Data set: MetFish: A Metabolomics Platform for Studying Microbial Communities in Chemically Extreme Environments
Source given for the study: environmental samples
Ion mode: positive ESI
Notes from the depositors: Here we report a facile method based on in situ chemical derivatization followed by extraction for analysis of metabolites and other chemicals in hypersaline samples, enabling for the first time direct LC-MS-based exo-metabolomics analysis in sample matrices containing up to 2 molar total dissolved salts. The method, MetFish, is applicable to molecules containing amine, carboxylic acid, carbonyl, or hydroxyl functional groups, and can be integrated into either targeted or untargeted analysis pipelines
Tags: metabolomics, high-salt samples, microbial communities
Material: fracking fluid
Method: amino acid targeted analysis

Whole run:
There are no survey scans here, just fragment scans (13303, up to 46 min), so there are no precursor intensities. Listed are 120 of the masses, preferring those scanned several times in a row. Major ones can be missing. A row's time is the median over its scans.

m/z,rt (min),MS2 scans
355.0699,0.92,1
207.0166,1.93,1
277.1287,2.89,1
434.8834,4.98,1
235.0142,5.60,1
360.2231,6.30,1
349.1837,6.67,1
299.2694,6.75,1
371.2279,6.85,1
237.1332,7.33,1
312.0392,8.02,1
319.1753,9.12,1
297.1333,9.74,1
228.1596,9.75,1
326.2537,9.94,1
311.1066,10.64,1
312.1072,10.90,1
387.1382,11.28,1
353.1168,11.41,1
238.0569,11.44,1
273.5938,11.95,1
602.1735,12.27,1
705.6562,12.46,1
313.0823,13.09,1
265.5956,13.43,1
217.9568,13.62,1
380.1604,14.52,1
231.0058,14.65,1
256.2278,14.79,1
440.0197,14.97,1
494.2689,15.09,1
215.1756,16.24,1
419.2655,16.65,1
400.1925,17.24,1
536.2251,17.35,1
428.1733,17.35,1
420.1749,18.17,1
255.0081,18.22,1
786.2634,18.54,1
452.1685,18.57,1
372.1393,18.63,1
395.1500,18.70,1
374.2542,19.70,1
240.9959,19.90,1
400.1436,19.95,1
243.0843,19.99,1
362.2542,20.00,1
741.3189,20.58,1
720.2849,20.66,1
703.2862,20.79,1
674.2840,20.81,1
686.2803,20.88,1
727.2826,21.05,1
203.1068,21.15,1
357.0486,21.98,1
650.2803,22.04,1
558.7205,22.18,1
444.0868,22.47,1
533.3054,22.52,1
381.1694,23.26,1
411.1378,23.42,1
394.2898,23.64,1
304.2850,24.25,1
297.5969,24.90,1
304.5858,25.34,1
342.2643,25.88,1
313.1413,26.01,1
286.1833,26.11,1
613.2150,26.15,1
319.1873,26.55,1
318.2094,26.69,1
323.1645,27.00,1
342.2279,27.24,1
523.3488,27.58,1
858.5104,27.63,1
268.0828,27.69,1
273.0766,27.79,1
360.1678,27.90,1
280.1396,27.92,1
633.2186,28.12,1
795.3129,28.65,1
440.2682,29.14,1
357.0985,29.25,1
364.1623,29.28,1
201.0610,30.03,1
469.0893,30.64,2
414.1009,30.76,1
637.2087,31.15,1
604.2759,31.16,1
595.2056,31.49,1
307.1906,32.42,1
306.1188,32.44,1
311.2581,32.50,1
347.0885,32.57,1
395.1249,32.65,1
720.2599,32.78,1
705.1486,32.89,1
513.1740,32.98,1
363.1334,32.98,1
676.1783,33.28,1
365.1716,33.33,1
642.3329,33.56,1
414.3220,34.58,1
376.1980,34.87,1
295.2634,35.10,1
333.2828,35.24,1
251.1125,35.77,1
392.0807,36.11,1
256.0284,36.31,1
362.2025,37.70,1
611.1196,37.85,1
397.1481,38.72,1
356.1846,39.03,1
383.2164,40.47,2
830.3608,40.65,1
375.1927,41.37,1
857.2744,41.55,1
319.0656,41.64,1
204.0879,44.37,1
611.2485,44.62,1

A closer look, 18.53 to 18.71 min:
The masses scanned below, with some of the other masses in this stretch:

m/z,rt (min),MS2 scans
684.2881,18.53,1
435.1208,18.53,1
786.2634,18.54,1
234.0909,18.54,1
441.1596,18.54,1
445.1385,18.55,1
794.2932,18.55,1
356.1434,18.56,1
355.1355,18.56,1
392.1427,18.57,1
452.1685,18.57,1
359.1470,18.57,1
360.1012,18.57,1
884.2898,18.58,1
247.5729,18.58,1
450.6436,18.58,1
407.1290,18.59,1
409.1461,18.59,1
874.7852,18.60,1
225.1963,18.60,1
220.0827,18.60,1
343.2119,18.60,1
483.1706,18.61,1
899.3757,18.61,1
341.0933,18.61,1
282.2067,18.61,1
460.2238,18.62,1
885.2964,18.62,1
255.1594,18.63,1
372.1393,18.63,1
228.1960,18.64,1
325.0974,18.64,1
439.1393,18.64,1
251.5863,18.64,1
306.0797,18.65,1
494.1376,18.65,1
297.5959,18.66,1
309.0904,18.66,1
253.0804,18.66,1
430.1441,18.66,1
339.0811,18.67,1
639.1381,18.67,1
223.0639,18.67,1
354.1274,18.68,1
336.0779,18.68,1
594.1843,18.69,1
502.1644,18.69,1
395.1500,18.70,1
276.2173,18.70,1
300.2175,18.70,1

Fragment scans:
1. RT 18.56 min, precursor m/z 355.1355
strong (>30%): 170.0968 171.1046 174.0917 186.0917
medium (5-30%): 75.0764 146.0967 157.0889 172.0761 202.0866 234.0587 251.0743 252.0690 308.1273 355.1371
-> Low-mass fragments fit 146.0967 C10H12N+. No formula scored well. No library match.

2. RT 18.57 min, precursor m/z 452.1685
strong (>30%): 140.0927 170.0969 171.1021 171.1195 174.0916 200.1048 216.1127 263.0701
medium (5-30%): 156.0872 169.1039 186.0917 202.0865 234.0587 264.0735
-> No formula scored well. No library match.

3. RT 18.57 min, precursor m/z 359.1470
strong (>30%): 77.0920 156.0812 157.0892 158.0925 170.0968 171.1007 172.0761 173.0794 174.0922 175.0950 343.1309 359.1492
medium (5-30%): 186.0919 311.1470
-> Low-mass fragments fit 156.0812 C11H10N+. No formula scored well. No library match.

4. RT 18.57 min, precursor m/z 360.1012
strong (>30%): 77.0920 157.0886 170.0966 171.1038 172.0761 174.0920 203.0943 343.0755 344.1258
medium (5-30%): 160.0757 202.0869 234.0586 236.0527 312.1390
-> Ion C17H18N3O4S+, likely [M+H]+ of C17H17N3O4S; structure open.
Peak assignments: 343.0755 C17H15N2O4S+ loss of NH3 | 234.0586 C12H12NO2S+ loss of C5H6N2O2 | 203.0943 C12H13NO2+• | 202.0869 C12H12NO2+ loss of C5H6N2O2S | 172.0761 C11H10NO+ loss of C6H8N2O3S | 160.0757 C10H10NO+ | 157.0886 C11H11N+•

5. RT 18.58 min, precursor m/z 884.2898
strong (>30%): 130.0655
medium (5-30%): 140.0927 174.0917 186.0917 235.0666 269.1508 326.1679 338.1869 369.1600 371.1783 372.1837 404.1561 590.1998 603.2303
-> Low-mass fragments fit 130.0655 C9H8N+. Commonly read as 130.0655 (indole methylene), though other structures fit. No formula scored well. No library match.

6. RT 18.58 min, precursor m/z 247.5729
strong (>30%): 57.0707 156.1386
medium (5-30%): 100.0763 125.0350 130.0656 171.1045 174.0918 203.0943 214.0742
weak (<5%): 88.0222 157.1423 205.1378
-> No formula scored well. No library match.

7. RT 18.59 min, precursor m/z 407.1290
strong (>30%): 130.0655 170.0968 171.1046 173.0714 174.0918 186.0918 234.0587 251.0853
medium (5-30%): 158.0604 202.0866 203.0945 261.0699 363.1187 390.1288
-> Low-mass fragments fit 130.0655 C9H8N+. Commonly read as 130.0655 (indole methylene), though other structures fit. Formula candidates: C21H25Cl2N2O2+, score 0.30. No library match.

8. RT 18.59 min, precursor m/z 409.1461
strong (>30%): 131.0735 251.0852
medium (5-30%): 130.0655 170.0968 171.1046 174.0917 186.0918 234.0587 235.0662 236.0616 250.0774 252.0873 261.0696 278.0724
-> Low-mass fragments fit 130.0655 C9H8N+. Commonly read as 130.0655 (indole methylene), though other structures fit. No formula scored well. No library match.

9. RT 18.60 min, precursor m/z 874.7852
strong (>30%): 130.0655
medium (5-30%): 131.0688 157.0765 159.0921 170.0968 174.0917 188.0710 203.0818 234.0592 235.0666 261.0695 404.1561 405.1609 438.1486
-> Low-mass fragments fit 159.0921 C10H11N2+, 157.0765 C10H9N2+, 130.0655 C9H8N+. Commonly read as 159.0921 (tryptophan immonium), 130.0655 (indole methylene), though other structures fit. No formula scored well. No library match.

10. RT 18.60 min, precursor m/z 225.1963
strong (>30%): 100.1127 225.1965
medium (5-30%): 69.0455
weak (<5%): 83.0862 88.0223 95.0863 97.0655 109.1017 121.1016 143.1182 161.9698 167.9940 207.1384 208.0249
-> Tentatively Dicyclohexylurea, O=C(NC1CCCCC1)NC1CCCCC1 (C13H24N2O, [M+H]+).
Structure candidates for C13H24N2O [M+H]+, most likely first: Dicyclohexylurea, O=C(NC1CCCCC1)NC1CCCCC1, p=0.62 | none of these, p=0.38
Peak assignments: 225.1965 precursor | 143.1182 C7H15N2O+ loss of C6H10 | 121.1016 C9H13+ loss of C4H12N2O | 109.1017 C8H13+ loss of C5H12N2O | 100.1127 C6H14N+ loss of C7H11NO | 97.0655 C6H9O+ loss of C7H16N2 | 95.0863 C7H11+ loss of C6H14N2O | 83.0862 C6H11+ loss of C7H14N2O | 69.0455 C3H5N2+ loss of C10H20O

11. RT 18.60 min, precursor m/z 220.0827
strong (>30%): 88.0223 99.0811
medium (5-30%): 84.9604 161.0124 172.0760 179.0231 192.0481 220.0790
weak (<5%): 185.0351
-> Ion formula probably C9H18NOS2+.
Structure candidates for C9H17NOS2 [M+H]+, most likely first: (4-methyl-3-oxopentyl) N,N-dimethylcarbamodithioate, CC(C)C(=O)CCSC(=S)N(C)C, p=0.13 | (2-methyl-4-oxopentan-3-yl) N,N-dimethylcarbamodithioate, CC(=O)C(SC(=S)N(C)C)C(C)C, p=0.07 | 2-(C-ethylsulfanylcarbonimidoyl)sulfanylcyclohexan-1-ol, CCSC(=N)SC1CCCCC1O, p=0.07 | none of these, p=0.73
Peak assignments: 99.0811 C6H11O+ loss of C3H7NS2 | 88.0223 C3H6NS+ loss of C6H12OS

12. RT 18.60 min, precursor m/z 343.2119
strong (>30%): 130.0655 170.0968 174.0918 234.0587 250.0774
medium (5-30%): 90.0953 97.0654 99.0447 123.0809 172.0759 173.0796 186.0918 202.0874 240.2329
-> Low-mass fragments fit 130.0655 C9H8N+, 123.0809 C8H11O+, 99.0447 C5H7O2+, 97.0654 C6H9O+. Commonly read as 130.0655 (indole methylene), though other structures fit. No formula scored well. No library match.

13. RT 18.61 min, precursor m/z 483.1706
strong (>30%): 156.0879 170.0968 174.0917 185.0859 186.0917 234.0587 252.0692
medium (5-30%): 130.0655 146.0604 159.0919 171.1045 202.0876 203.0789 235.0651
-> Low-mass fragments fit 159.0919 C10H11N2+, 130.0655 C9H8N+. Commonly read as 159.0919 (tryptophan immonium), 130.0655 (indole methylene), though other structures fit. Formula candidates: C24H27N4O5S+, score 0.14. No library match.

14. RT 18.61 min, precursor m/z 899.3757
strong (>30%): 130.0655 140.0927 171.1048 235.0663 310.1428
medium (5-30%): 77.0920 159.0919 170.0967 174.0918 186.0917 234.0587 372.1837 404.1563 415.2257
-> Low-mass fragments fit 159.0919 C10H11N2+, 130.0655 C9H8N+. Commonly read as 130.0655 (indole methylene), though other structures fit. No formula scored well. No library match.

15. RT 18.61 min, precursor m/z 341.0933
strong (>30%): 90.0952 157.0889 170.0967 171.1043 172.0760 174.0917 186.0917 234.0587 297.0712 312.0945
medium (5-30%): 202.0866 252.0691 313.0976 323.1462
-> No formula scored well. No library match.

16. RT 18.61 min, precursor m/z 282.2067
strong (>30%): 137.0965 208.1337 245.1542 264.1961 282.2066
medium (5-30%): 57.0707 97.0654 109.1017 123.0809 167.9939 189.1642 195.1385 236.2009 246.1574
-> Composition C16H28NO3+; not identified further.
Peak assignments: 282.2066 precursor | 264.1961 C16H26NO2+ loss of H2O | 208.1337 C12H18NO2+ loss of C4H10O | 195.1385 C12H19O2+ loss of C4H9NO | 189.1642 C14H21+ loss of C2H7NO3 | 137.0965 C9H13O+ loss of C7H15NO2 | 123.0809 C8H11O+ loss of C8H17NO2 | 109.1017 C8H13+ loss of C8H15NO3 | 97.0654 C6H9O+ loss of C10H19NO2 | 57.0707 C4H9+

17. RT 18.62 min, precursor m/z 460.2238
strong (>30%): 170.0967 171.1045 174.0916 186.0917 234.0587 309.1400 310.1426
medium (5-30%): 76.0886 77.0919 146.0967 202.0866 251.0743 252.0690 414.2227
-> Low-mass fragments fit 146.0967 C10H12N+. No formula scored well. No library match.

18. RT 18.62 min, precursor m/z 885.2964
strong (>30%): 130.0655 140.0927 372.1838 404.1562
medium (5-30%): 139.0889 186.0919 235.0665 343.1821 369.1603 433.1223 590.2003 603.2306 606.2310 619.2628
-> Low-mass fragments fit 130.0655 C9H8N+. Commonly read as 130.0655 (indole methylene), though other structures fit. No formula scored well. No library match.

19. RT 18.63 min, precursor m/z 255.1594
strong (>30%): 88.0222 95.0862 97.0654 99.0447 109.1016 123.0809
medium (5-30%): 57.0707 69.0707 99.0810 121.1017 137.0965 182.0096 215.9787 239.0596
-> Ion C14H23O4+, likely [M+H]+ of C14H22O4; structure open.
Peak assignments: 137.0965 C9H13O+ loss of C5H10O3 | 123.0809 C8H11O+ loss of C6H12O3 | 121.1017 C9H13+ loss of C5H10O4 | 109.1016 C8H13+ loss of C6H10O4 | 99.0810 C6H11O+ loss of C8H12O3 | 99.0447 C5H7O2+ loss of C9H16O2 | 97.0654 C6H9O+ loss of C8H14O3 | 95.0862 C7H11+ loss of C7H12O4 | 69.0707 C5H9+ loss of C9H14O4 | 57.0707 C4H9+ loss of C10H14O4

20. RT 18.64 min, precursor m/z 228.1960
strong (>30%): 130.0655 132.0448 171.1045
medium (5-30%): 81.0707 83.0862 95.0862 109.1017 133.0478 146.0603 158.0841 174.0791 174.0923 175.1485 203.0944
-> Ion formula probably C13H26NO2+. Some main peaks are unassigned, so the spectrum may be mixed.

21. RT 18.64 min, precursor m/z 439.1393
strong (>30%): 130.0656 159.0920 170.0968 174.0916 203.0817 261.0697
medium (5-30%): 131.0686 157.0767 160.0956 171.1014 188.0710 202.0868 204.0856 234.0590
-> Low-mass fragments fit 159.0920 C10H11N2+, 157.0767 C10H9N2+, 130.0656 C9H8N+. Commonly read as 159.0920 (tryptophan immonium), 130.0656 (indole methylene), though other structures fit. No formula scored well. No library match.

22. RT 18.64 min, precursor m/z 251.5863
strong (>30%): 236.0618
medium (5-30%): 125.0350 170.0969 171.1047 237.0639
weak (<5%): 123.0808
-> No formula scored well. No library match.

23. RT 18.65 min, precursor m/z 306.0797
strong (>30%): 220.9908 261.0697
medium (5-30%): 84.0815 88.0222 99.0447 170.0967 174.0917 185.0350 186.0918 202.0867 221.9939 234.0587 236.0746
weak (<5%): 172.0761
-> Ion formula probably C15H16NO4S+. Another ion of the same compound would help confirm this.
Peak assignments: 236.0746 C12H14NO2S+ loss of C3H2O2 | 234.0587 C12H12NO2S+ loss of C3H4O2 | 202.0867 C12H12NO2+ loss of C3H4O2S | 186.0918 C12H12NO+ loss of C3H4O3S | 172.0761 C11H10NO+ loss of C4H6O3S | 99.0447 C5H7O2+ | 88.0222 C3H6NS+ | 84.0815 C5H10N+

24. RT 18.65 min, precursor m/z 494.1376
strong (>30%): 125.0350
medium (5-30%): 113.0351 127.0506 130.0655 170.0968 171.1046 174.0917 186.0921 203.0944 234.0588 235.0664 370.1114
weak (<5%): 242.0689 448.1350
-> Low-mass fragments fit 130.0655 C9H8N+, 127.0506 C5H7N2O2+, 125.0350 C5H5N2O2+, 113.0351 C4H5N2O2+. Formula candidates: C16H24N5O13+, score 0.17; C25H24N3O6S+, score 0.10. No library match.

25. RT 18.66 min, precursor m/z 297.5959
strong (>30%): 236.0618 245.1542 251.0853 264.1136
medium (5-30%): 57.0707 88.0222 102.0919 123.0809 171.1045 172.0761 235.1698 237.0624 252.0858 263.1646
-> Low-mass fragments fit 57.0707 C4H9+. No formula scored well. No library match.

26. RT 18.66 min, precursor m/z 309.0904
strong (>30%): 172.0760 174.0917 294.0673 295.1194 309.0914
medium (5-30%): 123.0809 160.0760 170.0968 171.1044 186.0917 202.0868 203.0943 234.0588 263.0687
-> Ion C14H17N2O4S+, likely [M+H]+ of C14H16N2O4S; structure open.
Structure candidates for C14H16N2O4S [M+H]+, most likely first: CN(C)c1cccc2c(S(=O)(=O)NCC(=O)O)cccc12, p=0.50 | none of these, p=0.50
Peak assignments: 309.0914 precursor | 294.0673 C13H14N2O4S+• | 234.0588 C12H12NO2S+ loss of C2H5NO2 | 203.0943 C12H13NO2+• | 202.0868 C12H12NO2+ loss of C2H5NO2S | 186.0917 C12H12NO+ loss of C2H5NO3S | 172.0760 C11H10NO+ loss of C3H7NO3S | 160.0760 C10H10NO+ loss of C4H7NO3S | 123.0809 C8H11O+ loss of C6H6N2O3S

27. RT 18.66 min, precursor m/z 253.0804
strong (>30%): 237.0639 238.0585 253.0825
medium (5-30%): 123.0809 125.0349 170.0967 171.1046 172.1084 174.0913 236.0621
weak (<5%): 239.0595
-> Low-mass fragments fit 125.0349 C5H5N2O2+, 123.0809 C8H11O+. No formula scored well. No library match.

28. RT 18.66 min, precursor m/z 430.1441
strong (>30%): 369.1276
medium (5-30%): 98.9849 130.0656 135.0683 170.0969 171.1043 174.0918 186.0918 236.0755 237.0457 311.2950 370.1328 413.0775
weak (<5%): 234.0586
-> Low-mass fragments fit 130.0656 C9H8N+. No formula scored well. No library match.

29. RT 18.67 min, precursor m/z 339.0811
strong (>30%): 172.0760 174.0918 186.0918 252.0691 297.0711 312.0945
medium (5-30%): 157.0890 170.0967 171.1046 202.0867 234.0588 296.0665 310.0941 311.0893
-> Mass differences fit C2H2O to 297.0711. No formula scored well. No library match.

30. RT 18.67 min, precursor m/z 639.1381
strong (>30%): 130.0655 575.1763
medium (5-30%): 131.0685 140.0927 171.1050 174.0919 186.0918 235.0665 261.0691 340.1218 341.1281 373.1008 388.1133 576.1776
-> Low-mass fragments fit 130.0655 C9H8N+. Commonly read as 130.0655 (indole methylene), though other structures fit. No formula scored well. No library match.

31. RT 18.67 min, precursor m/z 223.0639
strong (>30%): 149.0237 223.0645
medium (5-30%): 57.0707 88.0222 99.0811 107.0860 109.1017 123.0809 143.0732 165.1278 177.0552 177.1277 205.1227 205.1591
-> Low-mass fragments fit 107.0860 C8H11+, 99.0811 C6H11O+, 57.0707 C4H9+. No formula scored well. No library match.

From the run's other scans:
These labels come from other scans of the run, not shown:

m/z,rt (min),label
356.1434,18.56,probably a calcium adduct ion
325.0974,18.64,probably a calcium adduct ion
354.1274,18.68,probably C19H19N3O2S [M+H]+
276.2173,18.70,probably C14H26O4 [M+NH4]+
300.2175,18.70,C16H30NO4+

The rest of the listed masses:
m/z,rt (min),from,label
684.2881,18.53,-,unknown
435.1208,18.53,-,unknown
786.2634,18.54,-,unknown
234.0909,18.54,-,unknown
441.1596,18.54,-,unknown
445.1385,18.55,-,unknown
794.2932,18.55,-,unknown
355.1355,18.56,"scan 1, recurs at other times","unknown (perhaps background, or a peak's tail)"
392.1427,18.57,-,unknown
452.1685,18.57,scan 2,unknown
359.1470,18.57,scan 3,unknown
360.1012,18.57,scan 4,probably C17H17N3O4S [M+H]+
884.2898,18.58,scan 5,unknown
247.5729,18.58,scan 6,unknown
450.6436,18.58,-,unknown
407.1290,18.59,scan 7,unknown
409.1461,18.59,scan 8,unknown
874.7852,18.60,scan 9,unknown
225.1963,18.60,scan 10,"tentatively Dicyclohexylurea, C13H24N2O [M+H]+, usually a lab contaminant"
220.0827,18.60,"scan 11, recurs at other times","tentatively C9H18NOS2+ (perhaps background, or a peak's tail)"
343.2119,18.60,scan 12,unknown
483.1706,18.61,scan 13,unknown
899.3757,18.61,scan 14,unknown
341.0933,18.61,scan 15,unknown
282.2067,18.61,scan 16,C16H28NO3+
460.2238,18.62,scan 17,unknown
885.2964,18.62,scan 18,unknown
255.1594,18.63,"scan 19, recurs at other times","probably C14H22O4 [M+H]+ (perhaps background, or a peak's tail)"
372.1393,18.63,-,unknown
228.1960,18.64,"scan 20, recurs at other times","tentatively C13H26NO2+ (the spectrum may be mixed) (perhaps background, or a peak's tail)"
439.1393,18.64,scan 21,unknown
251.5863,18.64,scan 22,unknown
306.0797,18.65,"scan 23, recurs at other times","tentatively C15H16NO4S+ (perhaps background, or a peak's tail)"
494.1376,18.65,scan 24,unknown
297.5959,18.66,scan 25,unknown
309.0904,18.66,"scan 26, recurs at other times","probably C14H16N2O4S [M+H]+ (perhaps background, or a peak's tail)"
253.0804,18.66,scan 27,unknown
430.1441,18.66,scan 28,unknown
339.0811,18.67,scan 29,unknown
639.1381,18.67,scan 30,unknown
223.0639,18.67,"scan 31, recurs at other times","unknown (perhaps background, or a peak's tail)"
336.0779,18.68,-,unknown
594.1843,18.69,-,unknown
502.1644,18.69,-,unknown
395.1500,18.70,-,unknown